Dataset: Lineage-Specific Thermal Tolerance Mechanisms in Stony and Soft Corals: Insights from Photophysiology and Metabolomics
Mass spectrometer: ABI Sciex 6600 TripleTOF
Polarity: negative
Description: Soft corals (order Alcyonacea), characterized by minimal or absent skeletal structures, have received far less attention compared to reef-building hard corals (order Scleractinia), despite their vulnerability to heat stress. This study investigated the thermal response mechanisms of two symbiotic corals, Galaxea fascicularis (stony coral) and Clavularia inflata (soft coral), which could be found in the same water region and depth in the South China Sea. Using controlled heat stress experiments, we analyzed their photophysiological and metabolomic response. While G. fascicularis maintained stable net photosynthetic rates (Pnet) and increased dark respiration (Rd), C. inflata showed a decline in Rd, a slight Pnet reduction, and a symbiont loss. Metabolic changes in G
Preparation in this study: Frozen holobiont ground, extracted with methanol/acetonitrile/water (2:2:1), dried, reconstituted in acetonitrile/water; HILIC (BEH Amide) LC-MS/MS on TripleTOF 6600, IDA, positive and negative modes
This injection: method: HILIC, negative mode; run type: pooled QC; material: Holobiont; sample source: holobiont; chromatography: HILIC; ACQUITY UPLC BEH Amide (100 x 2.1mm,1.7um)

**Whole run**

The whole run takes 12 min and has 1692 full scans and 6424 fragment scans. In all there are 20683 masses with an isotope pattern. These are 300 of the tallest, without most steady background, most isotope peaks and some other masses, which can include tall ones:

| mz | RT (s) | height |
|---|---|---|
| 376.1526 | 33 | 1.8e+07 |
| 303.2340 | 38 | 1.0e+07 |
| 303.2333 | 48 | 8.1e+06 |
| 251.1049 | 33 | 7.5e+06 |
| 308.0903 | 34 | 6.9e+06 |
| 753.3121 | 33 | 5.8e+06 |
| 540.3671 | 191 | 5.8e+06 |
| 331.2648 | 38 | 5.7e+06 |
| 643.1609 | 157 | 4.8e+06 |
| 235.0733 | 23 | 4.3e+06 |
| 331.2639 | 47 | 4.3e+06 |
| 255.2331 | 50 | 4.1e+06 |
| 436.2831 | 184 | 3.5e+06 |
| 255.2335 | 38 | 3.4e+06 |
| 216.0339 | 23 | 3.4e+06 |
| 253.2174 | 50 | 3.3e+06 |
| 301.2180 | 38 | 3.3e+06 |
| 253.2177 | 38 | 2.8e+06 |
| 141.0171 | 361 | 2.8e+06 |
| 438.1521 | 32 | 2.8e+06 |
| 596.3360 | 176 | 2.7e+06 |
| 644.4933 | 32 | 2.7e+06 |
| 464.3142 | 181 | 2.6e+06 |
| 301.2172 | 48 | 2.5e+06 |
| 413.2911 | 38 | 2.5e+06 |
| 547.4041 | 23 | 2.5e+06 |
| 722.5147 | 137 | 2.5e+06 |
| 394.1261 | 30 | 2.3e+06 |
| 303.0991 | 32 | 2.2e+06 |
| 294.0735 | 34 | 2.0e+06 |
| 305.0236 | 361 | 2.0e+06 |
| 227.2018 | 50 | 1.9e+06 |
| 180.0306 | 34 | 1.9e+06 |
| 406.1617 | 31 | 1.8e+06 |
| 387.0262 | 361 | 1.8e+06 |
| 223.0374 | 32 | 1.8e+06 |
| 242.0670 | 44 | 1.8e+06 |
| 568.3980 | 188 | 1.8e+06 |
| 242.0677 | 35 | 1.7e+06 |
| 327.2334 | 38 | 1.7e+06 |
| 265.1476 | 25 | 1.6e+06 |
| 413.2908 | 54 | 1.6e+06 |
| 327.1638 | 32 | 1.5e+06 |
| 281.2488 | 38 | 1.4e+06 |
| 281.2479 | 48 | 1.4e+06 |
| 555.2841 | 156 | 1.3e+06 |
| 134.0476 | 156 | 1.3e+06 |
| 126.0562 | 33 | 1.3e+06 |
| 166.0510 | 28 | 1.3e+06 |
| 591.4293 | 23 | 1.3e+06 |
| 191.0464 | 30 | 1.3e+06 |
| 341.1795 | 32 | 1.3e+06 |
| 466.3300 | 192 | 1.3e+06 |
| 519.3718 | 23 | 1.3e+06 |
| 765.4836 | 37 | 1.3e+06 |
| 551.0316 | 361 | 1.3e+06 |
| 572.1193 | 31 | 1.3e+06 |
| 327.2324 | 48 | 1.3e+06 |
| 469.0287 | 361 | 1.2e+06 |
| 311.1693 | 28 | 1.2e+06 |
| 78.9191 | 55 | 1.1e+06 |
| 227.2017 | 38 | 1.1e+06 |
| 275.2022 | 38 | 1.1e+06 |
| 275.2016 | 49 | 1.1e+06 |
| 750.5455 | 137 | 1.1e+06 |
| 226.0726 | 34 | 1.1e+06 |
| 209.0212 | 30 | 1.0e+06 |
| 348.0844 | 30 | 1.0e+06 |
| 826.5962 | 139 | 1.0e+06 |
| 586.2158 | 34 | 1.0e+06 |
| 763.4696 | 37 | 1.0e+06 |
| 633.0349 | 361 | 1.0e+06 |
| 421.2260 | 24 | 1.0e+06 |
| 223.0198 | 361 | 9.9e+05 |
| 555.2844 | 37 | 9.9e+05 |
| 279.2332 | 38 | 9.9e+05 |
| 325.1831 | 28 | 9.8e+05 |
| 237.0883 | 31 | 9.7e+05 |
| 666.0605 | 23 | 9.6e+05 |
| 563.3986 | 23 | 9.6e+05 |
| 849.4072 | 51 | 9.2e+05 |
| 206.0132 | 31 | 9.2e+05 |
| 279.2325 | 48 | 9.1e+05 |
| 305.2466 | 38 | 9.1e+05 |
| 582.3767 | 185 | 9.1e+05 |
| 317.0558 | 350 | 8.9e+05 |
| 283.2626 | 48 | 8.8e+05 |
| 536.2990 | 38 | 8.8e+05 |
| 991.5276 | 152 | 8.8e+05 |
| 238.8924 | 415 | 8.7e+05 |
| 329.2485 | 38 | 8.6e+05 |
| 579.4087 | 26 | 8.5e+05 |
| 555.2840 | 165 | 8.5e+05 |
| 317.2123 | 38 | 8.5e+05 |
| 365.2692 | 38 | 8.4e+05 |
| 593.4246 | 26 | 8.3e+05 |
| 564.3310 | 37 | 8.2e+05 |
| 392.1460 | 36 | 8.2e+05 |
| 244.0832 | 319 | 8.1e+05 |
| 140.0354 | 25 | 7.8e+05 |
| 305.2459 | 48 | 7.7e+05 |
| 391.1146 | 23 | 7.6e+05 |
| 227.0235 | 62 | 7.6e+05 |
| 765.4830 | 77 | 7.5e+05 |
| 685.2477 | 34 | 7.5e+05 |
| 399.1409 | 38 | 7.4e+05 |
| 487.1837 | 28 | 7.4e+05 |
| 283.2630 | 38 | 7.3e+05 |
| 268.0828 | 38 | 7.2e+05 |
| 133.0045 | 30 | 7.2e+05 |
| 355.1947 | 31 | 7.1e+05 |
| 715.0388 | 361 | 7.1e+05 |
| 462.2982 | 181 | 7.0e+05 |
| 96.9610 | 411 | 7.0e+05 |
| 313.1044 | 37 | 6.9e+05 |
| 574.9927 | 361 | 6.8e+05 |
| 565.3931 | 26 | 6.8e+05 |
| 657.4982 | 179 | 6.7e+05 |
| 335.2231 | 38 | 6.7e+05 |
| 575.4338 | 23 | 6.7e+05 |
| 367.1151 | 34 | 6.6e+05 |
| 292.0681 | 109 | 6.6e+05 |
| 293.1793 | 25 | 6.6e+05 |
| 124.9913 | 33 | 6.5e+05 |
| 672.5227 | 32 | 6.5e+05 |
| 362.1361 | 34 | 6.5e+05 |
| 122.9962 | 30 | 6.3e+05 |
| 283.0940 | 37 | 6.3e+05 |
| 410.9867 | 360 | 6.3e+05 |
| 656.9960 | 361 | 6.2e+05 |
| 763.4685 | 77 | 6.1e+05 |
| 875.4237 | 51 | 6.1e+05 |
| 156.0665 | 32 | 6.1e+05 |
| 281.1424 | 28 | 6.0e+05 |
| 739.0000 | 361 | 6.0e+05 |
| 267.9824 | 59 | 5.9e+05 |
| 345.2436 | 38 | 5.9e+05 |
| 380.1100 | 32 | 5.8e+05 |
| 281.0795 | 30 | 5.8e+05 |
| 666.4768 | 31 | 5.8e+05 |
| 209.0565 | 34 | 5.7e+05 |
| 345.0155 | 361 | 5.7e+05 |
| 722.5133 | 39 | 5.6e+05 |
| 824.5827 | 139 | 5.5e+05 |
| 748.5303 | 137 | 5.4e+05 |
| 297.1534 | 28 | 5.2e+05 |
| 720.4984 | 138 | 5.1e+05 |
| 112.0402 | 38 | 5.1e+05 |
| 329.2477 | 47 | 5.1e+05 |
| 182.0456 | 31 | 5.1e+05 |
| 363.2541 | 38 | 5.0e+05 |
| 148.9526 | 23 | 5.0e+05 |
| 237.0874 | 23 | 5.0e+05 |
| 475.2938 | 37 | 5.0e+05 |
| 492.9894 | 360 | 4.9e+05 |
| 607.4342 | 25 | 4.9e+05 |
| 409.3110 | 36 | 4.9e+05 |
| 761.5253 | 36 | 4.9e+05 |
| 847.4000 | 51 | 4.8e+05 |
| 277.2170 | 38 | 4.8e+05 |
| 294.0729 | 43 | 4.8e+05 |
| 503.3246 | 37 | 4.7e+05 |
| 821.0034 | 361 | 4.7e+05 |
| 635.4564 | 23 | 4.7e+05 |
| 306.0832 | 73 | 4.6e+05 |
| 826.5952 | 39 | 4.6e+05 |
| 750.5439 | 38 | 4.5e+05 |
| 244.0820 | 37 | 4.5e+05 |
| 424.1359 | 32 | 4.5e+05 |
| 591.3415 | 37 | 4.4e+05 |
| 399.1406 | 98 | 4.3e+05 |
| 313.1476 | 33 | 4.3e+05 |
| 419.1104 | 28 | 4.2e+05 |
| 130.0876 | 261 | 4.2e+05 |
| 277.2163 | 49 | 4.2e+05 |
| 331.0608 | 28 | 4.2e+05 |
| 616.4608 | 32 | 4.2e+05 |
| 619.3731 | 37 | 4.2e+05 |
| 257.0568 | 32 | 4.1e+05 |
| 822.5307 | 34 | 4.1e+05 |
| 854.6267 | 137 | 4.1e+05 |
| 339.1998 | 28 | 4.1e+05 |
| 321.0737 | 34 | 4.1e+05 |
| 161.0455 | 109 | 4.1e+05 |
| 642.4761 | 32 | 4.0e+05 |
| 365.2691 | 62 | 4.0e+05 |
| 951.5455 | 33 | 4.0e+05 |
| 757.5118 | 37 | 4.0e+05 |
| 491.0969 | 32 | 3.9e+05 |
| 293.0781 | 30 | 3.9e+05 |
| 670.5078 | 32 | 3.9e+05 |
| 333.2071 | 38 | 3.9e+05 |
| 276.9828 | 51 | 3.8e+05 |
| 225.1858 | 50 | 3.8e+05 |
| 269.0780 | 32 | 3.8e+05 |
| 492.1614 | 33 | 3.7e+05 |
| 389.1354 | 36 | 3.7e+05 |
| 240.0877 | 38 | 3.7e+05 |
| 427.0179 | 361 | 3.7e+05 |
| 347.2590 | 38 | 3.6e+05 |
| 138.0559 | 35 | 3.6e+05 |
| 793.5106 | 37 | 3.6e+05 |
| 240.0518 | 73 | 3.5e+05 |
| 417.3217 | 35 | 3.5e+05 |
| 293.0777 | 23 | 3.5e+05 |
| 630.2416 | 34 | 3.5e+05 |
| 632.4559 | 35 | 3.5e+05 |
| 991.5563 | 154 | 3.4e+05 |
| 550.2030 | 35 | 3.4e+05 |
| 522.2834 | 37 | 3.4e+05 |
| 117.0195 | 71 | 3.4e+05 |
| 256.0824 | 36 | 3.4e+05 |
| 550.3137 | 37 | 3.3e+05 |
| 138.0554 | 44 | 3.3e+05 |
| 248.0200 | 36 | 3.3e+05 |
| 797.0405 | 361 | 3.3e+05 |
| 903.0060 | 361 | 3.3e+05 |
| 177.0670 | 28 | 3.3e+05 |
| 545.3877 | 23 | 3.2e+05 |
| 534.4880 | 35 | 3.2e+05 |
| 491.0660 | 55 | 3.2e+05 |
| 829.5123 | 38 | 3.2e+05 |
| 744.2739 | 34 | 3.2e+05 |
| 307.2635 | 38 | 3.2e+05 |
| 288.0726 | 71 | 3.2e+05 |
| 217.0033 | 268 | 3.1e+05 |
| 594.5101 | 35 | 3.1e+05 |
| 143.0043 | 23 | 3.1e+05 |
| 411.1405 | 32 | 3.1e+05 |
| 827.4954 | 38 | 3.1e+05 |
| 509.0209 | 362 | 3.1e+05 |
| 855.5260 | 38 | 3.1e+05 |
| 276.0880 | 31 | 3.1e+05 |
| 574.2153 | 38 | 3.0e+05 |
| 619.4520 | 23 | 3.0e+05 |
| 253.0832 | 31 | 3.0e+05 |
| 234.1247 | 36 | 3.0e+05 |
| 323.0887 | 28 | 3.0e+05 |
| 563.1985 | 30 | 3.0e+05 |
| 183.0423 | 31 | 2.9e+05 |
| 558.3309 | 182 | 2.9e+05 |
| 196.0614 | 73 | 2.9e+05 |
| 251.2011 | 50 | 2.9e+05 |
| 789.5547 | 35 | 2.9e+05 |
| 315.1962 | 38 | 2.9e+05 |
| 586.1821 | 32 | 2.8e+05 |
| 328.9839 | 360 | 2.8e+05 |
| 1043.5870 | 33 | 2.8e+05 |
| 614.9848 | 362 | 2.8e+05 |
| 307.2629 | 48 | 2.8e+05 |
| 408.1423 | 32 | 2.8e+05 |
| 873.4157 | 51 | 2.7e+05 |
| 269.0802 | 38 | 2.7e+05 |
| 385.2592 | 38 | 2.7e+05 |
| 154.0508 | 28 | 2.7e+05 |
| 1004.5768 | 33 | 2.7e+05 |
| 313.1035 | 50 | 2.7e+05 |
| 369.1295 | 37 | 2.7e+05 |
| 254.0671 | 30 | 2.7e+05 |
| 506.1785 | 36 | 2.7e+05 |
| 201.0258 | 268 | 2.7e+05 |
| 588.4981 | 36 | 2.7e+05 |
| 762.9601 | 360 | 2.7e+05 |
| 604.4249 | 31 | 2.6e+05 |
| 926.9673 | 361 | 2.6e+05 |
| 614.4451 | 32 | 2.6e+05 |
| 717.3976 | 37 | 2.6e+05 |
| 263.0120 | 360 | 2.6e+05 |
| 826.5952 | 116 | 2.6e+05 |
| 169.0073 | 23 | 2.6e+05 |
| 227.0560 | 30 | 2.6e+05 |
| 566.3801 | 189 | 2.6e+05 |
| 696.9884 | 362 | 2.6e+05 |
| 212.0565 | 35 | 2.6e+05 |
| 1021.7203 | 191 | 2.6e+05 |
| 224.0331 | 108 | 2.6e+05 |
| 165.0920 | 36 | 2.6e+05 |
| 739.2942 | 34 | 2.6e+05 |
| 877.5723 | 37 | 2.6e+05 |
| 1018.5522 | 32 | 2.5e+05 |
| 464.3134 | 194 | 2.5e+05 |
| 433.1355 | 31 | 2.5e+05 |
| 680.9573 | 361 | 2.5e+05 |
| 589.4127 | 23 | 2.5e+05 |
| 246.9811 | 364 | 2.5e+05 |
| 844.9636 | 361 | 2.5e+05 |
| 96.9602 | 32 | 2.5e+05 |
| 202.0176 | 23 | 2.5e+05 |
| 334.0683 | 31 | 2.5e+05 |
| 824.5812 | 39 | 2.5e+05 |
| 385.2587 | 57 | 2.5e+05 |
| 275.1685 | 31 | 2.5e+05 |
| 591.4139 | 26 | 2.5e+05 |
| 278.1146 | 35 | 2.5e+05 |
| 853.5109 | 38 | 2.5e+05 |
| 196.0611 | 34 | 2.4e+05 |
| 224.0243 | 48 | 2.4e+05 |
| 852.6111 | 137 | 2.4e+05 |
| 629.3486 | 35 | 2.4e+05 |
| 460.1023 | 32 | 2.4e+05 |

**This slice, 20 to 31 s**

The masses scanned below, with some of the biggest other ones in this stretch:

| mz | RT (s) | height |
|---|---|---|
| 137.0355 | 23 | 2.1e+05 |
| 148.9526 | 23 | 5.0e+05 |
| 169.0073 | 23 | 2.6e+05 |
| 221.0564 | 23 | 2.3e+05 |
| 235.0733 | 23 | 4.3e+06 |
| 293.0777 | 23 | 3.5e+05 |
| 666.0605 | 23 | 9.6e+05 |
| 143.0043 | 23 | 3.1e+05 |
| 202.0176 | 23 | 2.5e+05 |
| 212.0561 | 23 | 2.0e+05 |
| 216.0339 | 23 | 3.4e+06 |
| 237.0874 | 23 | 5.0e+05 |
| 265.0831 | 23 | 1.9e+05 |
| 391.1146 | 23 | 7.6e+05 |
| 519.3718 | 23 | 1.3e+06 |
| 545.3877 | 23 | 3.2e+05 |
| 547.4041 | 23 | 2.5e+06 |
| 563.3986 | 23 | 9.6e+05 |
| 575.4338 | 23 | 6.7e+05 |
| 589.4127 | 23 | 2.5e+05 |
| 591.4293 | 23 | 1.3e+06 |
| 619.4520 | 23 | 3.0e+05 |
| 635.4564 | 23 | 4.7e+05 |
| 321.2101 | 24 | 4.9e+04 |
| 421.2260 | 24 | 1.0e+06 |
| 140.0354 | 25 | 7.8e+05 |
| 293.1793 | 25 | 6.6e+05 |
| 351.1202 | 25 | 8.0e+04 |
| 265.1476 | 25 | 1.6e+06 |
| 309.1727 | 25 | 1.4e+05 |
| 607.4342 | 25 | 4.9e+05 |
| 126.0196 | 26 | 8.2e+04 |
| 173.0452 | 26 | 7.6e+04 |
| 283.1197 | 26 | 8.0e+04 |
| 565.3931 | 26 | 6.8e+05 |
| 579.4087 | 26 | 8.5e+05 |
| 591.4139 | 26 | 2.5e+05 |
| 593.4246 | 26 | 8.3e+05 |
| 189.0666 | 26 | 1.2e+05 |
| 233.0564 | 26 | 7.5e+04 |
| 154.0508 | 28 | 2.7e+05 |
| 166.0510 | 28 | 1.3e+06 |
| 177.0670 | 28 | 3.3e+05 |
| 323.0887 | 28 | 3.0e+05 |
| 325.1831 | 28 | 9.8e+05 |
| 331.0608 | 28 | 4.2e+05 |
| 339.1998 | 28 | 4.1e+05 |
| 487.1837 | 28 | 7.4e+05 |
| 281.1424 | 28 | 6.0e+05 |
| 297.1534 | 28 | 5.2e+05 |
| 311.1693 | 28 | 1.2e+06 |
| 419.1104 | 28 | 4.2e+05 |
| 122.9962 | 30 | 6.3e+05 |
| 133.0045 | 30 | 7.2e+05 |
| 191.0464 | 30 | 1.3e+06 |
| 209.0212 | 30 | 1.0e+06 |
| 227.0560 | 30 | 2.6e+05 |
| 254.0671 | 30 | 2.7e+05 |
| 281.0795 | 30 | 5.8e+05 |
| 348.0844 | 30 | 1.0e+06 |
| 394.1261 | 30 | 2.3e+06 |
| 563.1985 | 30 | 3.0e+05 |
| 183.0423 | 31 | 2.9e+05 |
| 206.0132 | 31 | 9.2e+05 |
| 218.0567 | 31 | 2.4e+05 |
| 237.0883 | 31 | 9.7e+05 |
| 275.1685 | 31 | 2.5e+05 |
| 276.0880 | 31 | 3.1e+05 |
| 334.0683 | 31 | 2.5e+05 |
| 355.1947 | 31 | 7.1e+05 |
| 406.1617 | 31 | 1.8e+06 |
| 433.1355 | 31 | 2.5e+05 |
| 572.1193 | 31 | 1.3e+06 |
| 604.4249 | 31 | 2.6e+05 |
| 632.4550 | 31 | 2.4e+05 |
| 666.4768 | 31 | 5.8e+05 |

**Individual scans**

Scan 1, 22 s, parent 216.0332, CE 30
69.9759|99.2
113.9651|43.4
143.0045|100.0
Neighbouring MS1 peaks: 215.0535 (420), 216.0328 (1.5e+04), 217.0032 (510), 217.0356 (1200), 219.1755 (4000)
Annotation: Ion formula probably C8H10NO4S-.
Fragment ions:
- 69.9759 = C2NS-
- 113.9651 = C3NO2S-

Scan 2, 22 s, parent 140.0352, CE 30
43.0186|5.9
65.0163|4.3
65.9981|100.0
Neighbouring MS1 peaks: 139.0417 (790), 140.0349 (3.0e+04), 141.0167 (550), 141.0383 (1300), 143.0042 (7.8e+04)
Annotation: The ion is C6H6NO3-.
Fragment ions:
- 43.0186 = C2H3O-
- 65.9981 = C3NO-

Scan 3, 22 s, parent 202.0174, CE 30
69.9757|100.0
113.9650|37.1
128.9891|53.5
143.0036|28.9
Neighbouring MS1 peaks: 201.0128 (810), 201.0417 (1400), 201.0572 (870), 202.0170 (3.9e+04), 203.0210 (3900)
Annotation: The ion is C7H8NO4S-.
Fragment ions:
- 69.9757 = C2NS-
- 113.9650 = C3NO2S-

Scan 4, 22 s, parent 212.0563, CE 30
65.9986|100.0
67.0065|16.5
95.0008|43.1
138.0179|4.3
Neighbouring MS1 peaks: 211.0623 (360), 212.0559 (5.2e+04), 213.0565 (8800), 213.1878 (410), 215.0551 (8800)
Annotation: Likely formula C9H11NO5 ([M-H]-, ion C9H10NO5-).
Fragment ions:
- 65.9986 = C3NO-
- 138.0179 = C6H4NO3-
Chance of each structure for C9H11NO5 [M-H]-:
- 41% diethyl 2-cyano-3-oxobutanedioate, CCOC(=O)C(=O)C(C#N)C(=O)OCC
- 6% diethyl 1,2-oxazole-4,5-dicarboxylate, CCOC(=O)c1cnoc1C(=O)OCC
- 53% none of these

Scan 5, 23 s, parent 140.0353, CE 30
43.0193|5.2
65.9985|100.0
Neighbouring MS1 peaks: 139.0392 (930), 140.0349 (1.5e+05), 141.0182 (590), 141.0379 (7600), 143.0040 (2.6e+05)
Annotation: The ion is C6H6NO3-.
Fragment ions:
- 43.0193 = C2H3O-
- 65.9985 = C3NO-

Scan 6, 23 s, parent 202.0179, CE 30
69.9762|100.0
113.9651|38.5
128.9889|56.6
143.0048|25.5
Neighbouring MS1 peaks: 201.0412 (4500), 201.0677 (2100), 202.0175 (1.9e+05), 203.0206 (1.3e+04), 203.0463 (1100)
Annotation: Likely formula C7H9NO4S ([M-H]-, ion C7H8NO4S-).
Fragment ions:
- 69.9762 = C2NS-
- 113.9651 = C3NO2S-

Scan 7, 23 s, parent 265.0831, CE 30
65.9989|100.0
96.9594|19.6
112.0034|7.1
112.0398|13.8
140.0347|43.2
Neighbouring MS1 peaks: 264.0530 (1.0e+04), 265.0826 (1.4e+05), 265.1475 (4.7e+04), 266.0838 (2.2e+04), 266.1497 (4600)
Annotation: Ion formula probably C12H13N2O5-. Another ion of the same compound would help confirm this.
Fragment ions:
- 65.9989 = C3NO-
- 112.0034 = C4H2NO3-
- 112.0398 = C5H6NO2-
- 140.0347 = C6H6NO3-

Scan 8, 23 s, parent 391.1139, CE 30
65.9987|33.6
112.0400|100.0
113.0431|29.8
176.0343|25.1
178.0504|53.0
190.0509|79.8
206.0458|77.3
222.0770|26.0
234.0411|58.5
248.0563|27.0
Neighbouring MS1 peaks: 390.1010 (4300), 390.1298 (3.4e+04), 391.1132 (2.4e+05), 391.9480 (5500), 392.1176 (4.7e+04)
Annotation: Likely formula C18H20N2O8 ([M-H]-, ion C18H19N2O8-).
Fragment ions:
- 65.9987 = C3NO-
- 112.0400 = C5H6NO2-
- 176.0343 = C9H6NO3-
- 178.0504 = C9H8NO3-
- 190.0509 = C10H8NO3-
- 206.0458 = C10H8NO4-
- 222.0770 = C11H12NO4-
- 234.0411 = C11H8NO5-
- 248.0563 = C12H10NO5-

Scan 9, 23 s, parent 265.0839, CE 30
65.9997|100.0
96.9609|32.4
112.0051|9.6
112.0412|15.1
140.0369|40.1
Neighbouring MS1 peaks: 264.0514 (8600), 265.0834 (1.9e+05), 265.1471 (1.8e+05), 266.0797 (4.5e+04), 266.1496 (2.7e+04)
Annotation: Low-mass fragments fit 112.0412 C5H6NO2-, 112.0051 C4H2NO3-. Tentative formulas, best first: C9H17N2O5S- 0.08. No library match.

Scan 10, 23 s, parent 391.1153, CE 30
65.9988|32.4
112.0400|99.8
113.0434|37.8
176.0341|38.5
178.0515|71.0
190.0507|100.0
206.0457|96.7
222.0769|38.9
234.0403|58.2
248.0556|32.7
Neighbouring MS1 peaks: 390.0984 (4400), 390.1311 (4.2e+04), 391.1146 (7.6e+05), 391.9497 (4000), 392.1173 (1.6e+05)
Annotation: Likely formula C18H20N2O8 ([M-H]-, ion C18H19N2O8-).
Fragment ions:
- 65.9988 = C3NO-
- 112.0400 = C5H6NO2-
- 176.0341 = C9H6NO3-
- 178.0515 = C9H8NO3-
- 190.0507 = C10H8NO3-
- 206.0457 = C10H8NO4-
- 222.0769 = C11H12NO4-
- 234.0403 = C11H8NO5-
- 248.0556 = C12H10NO5-

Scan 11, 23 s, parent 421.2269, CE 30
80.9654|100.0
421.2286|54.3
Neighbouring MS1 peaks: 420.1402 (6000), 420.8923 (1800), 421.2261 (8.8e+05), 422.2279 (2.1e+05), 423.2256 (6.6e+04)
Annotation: Ion formula probably C20H37O7S-. Likely class: Fatty Acyls.
Fragment ions:
- 80.9654 = HO3S-
- 421.2286 = C20H37O7S- precursor
Chance of each structure for C20H38O7S [M-H]-:
- 21% Docusate, CCCCC(CC)COC(=O)CC(C(=O)OCC(CC)CCCC)S(=O)(=O)O
- 6% 1,4-dioctoxy-1,4-dioxobutane-2-sulfonic acid, CCCCCCCCOC(=O)CC(C(=O)OCCCCCCCC)S(=O)(=O)O
- 73% none of these

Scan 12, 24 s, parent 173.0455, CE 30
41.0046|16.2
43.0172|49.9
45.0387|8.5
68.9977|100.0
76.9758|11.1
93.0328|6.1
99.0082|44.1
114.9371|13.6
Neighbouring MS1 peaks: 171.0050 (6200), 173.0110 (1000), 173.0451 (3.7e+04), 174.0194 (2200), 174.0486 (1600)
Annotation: The ion is C7H9O5-.
Fragment ions:
- 41.0046 = C2HO-
- 68.9977 = C3HO2-
- 99.0082 = C4H3O3-

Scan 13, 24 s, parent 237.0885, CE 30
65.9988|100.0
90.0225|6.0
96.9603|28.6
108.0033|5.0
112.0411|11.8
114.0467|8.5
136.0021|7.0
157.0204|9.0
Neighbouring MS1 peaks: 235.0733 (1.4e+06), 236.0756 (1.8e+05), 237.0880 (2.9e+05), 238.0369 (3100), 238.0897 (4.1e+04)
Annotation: Likely formula C11H14N2O4 ([M-H]-, ion C11H13N2O4-). A better scan would help confirm this.
Fragment ions:
- 65.9988 = C3NO-
- 112.0411 = C5H6NO2-

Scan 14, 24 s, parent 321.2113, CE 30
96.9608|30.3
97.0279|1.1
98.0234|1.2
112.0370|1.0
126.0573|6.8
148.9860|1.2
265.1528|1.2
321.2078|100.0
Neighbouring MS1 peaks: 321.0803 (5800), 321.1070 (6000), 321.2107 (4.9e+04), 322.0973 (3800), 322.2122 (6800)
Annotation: Tentatively Hexadecyl sulfate, CCCCCCCCCCCCCCCCOS(=O)(=O)O or a related isomer (C16H34O4S, [M-H]-). Likely class: Organic sulfuric acids and derivatives. A better scan would help confirm this.
Fragment ions:
- 96.9608 = HO4S-
- 321.2078 = C16H33O4S- precursor
Chance of each structure for C16H34O4S [M-H]-:
- 32% Hexadecyl sulfate, CCCCCCCCCCCCCCCCOS(=O)(=O)O
- 4% 2-hexyldecyl hydrogen sulfate, CCCCCCCCC(CCCCCC)COS(=O)(=O)O
- 3% 13-methylpentadecyl hydrogen sulfate, CCC(C)CCCCCCCCCCCCOS(=O)(=O)O
- 3% 8-methylpentadecyl hydrogen sulfate, CCCCCCCC(C)CCCCCCCOS(=O)(=O)O
- 3% 4-methylpentadecyl hydrogen sulfate, CCCCCCCCCCCC(C)CCCOS(=O)(=O)O
- 55% none of these

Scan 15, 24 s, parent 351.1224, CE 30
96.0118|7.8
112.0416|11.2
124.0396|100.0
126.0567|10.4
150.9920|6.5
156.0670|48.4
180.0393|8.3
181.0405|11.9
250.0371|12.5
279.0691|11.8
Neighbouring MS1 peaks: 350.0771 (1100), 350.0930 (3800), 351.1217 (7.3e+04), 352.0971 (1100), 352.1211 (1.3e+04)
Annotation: Low-mass fragments fit 112.0416 C5H6NO2-. Tentative formulas, best first: C13H23N2O7S- 0.16. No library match.

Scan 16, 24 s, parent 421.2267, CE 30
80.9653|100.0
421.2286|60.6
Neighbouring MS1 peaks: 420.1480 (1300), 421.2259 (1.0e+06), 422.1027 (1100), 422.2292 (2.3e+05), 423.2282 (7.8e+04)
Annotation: [M-H]- of C20H38O7S; best candidate, uncertain: Docusate, CCCCC(CC)COC(=O)CC(C(=O)OCC(CC)CCCC)S(=O)(=O)O. Likely class: Fatty Acyls.
Fragment ions:
- 80.9653 = HO3S-
- 421.2286 = C20H37O7S- precursor
Chance of each structure for C20H38O7S [M-H]-:
- 52% Docusate, CCCCC(CC)COC(=O)CC(C(=O)OCC(CC)CCCC)S(=O)(=O)O
- 9% CC(COC(=O)CC(C(=O)OCC(C)CC(C)(C)C)S(=O)(=O)O)CC(C)(C)C
- 8% 1,4-dioctoxy-1,4-dioxobutane-2-sulfonic acid, CCCCCCCCOC(=O)CC(C(=O)OCCCCCCCC)S(=O)(=O)O
- 5% 1,4-di(octan-4-yloxy)-1,4-dioxobutane-2-sulfonic acid, CCCCC(CCC)OC(=O)CC(C(=O)OC(CCC)CCCC)S(=O)(=O)O
- 4% 1,4-di(octan-2-yloxy)-1,4-dioxobutane-2-sulfonic acid, CCCCCCC(C)OC(=O)CC(C(=O)OC(C)CCCCCC)S(=O)(=O)O
- 22% none of these

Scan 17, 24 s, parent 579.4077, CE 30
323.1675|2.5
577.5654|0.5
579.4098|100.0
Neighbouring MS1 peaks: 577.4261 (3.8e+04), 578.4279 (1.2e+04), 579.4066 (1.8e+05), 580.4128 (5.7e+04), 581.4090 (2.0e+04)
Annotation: Ion formula probably C37H55O5-.
Fragment ions:
- 323.1675 = C21H23O3-
- 579.4098 = C37H55O5- precursor

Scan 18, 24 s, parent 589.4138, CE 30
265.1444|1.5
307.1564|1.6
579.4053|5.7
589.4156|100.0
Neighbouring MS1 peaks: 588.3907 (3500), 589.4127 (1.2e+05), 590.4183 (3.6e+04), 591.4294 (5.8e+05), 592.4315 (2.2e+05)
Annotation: Ion formula probably C35H57O7-. A better scan would help confirm this.

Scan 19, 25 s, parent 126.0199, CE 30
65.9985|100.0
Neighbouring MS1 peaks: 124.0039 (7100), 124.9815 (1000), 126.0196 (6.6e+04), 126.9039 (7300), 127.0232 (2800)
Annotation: The ion is C5H4NO3-.
Fragment ions:
- 65.9985 = C3NO-

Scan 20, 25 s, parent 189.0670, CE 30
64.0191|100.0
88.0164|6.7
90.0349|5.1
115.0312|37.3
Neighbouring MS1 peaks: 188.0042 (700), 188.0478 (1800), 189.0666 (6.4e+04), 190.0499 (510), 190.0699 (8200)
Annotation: Ion formula probably C10H9N2O2-.
Fragment ions:
- 64.0191 = C4H2N-
- 90.0349 = C6H4N-

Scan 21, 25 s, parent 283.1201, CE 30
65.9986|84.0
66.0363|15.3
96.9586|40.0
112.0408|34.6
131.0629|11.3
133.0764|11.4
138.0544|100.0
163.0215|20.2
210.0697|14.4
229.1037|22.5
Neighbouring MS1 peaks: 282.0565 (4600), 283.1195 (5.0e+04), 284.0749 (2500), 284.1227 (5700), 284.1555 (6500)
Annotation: Ion formula probably C15H15N4O2-.
Fragment ions:
- 65.9986 = C3NO-
- 66.0363 = C4H4N-
- 112.0408 = C5H6NO2-
- 133.0764 = C8H9N2-

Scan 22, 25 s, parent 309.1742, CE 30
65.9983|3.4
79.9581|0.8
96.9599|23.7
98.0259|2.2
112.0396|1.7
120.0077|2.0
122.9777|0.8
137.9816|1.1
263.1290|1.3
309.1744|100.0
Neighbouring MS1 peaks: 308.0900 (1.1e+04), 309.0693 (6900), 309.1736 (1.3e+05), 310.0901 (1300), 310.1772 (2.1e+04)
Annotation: Likely C12-ae1s (tentative), CCCCCCCCCCCCOCCOS(=O)(=O)O or a close isomer (C14H30O5S, [M-H]-).
Fragment ions:
- 96.9599 = HO4S-
- 263.1290 = C12H23O4S-
- 309.1744 = C14H29O5S- precursor

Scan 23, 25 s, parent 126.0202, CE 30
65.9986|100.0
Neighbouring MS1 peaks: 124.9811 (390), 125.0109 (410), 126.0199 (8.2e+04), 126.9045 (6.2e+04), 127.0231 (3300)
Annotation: The ion is C5H4NO3-. A better scan would help confirm this.
Fragment ions:
- 65.9986 = C3NO-

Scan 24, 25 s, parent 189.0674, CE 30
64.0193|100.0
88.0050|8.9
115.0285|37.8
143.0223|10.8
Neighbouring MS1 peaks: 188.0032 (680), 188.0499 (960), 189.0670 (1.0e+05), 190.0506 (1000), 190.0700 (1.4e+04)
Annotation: Ion formula probably C10H9N2O2-.
Fragment ions:
- 64.0193 = C4H2N-

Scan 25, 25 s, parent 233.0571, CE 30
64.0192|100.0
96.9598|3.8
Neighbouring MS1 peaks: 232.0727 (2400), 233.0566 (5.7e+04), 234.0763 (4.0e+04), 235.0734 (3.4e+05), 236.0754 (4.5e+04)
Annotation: Ion formula probably C11H9N2O4-. Another ion of the same compound would help confirm this.
Fragment ions:
- 64.0192 = C4H2N-

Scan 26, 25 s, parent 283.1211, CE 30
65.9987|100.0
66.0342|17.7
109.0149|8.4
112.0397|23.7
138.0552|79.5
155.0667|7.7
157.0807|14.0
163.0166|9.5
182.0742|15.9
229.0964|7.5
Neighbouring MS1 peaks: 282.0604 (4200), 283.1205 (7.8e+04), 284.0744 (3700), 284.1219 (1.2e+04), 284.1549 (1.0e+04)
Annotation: Ion formula probably C15H15N4O2-.
Fragment ions:
- 65.9987 = C3NO-
- 66.0342 = C4H4N-
- 112.0397 = C5H6NO2-
- 138.0552 = C7H8NO2-
- 229.0964 = C13H13N2O2-

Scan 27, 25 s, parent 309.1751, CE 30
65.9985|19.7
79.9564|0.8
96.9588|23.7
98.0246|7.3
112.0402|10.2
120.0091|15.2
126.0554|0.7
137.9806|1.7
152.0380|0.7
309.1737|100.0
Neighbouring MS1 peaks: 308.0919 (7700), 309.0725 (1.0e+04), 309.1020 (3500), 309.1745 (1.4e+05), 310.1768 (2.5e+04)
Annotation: Likely C12-ae1s (tentative), CCCCCCCCCCCCOCCOS(=O)(=O)O or a close isomer (C14H30O5S, [M-H]-).

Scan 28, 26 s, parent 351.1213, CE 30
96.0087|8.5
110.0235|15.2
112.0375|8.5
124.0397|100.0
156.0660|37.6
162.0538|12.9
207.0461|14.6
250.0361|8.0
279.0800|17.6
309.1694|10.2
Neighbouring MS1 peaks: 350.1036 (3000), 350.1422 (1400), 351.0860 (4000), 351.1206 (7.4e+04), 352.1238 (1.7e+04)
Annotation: No confident formula. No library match.

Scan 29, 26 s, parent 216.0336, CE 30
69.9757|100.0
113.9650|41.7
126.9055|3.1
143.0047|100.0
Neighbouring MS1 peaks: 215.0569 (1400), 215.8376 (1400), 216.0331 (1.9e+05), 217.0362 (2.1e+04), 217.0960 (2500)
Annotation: Ion formula probably C8H10NO4S-.
Fragment ions:
- 69.9757 = C2NS-
- 113.9650 = C3NO2S-

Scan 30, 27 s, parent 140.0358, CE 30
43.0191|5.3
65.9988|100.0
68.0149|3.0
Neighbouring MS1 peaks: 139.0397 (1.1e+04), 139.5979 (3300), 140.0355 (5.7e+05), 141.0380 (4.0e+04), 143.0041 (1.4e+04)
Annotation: The ion is C6H6NO3-.
Fragment ions:
- 43.0191 = C2H3O-
- 65.9988 = C3NO-

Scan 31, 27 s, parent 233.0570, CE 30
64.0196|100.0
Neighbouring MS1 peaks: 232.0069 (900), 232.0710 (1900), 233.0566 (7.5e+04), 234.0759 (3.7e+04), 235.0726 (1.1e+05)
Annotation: The ion is C11H9N2O4-. Another ion of the same compound would help confirm this.
Fragment ions:
- 64.0196 = C4H2N-

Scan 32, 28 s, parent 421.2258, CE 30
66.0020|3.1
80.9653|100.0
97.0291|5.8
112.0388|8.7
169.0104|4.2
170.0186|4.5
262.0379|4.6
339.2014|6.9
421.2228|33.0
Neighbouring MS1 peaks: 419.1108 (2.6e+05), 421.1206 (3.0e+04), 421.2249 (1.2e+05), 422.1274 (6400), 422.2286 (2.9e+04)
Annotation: Likely formula C20H38O7S ([M-H]-, ion C20H37O7S-). Likely class: Fatty Acyls. A better scan would help confirm this.
Fragment ions:
- 80.9653 = HO3S-
- 97.0291 = C5H5O2-
- 339.2014 = C19H31O3S-
- 421.2228 = C20H37O7S- precursor

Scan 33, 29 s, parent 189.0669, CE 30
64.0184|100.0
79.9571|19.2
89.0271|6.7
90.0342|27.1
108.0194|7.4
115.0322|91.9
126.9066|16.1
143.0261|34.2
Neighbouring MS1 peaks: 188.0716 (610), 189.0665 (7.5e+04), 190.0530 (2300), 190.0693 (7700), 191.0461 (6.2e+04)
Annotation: Ion formula probably C10H9N2O2-.
Fragment ions:
- 64.0184 = C4H2N-
- 90.0342 = C6H4N-

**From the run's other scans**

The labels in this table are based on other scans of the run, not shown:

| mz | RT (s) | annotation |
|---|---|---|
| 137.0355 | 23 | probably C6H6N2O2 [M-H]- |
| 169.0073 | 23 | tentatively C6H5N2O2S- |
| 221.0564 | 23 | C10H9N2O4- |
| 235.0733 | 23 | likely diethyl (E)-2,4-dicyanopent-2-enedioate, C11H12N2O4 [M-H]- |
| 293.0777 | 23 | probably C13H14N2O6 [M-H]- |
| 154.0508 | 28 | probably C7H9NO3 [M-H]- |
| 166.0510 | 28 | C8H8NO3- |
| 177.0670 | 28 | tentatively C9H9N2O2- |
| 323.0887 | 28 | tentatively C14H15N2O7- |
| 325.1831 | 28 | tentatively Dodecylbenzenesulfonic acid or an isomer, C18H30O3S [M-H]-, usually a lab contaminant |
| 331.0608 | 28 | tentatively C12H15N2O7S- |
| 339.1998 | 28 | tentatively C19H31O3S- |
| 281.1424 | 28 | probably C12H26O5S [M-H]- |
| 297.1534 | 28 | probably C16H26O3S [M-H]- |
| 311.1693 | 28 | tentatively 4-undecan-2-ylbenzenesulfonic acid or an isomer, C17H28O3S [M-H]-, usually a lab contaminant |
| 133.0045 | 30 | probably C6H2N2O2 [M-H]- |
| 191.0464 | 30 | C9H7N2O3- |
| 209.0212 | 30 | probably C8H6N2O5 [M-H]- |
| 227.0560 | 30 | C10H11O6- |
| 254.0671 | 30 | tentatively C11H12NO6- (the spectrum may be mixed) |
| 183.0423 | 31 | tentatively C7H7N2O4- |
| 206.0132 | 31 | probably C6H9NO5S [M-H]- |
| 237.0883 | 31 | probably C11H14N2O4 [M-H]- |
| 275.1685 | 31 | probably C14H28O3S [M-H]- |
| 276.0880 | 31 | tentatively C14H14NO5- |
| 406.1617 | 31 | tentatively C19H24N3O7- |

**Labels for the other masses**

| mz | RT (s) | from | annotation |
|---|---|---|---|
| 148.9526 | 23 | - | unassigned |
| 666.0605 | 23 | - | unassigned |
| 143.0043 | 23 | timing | probably an in-source fragment of the molecule that gives 202.0176 (C7H9NO4S) |
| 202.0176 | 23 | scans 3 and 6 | probably C7H9NO4S [M-H]- |
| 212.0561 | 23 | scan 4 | probably C9H11NO5 [M-H]- |
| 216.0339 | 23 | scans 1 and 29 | tentatively C8H10NO4S- |
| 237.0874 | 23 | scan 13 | probably C11H14N2O4 [M-H]- |
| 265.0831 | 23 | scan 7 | tentatively C12H13N2O5- |
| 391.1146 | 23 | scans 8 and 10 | probably C18H20N2O8 [M-H]- |
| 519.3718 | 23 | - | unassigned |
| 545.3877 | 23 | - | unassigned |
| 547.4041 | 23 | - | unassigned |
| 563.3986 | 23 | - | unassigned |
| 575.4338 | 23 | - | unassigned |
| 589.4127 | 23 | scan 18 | tentatively C35H57O7- |
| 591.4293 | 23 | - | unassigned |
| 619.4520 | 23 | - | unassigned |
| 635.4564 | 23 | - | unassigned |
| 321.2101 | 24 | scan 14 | tentatively Hexadecyl sulfate or an isomer, C16H34O4S [M-H]-, usually a lab contaminant |
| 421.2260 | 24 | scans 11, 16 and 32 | tentatively Docusate, C20H38O7S [M-H]-, usually a lab contaminant |
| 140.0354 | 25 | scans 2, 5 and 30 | C6H6NO3- |
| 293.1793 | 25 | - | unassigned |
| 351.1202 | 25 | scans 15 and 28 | unassigned |
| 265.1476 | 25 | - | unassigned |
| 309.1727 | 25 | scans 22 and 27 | likely C12-ae1s (tentative) or an isomer, C14H30O5S [M-H]-, usually a lab contaminant |
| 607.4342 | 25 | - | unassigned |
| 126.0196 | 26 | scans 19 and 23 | C5H4NO3- |
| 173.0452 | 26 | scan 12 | C7H9O5- |
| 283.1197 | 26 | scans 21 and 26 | tentatively C15H15N4O2- |
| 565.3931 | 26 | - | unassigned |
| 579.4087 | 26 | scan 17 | tentatively C37H55O5- |
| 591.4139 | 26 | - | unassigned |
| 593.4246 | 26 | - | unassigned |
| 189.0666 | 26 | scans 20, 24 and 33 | tentatively C10H9N2O2- |
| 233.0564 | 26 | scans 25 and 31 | tentatively C11H9N2O4- |
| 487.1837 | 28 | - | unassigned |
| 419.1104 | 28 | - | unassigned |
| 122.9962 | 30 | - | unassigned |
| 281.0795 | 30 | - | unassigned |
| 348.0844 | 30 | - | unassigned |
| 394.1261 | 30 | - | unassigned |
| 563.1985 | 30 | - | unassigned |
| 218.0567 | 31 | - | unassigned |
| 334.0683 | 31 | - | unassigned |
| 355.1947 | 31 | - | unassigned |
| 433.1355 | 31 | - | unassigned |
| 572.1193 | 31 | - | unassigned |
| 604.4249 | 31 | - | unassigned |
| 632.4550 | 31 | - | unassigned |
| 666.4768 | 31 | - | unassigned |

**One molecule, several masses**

- At 23 s, 2 masses probably come from one molecule, C7H9NO4S: 202.0176 [M-H]- and 143.0043 fragment.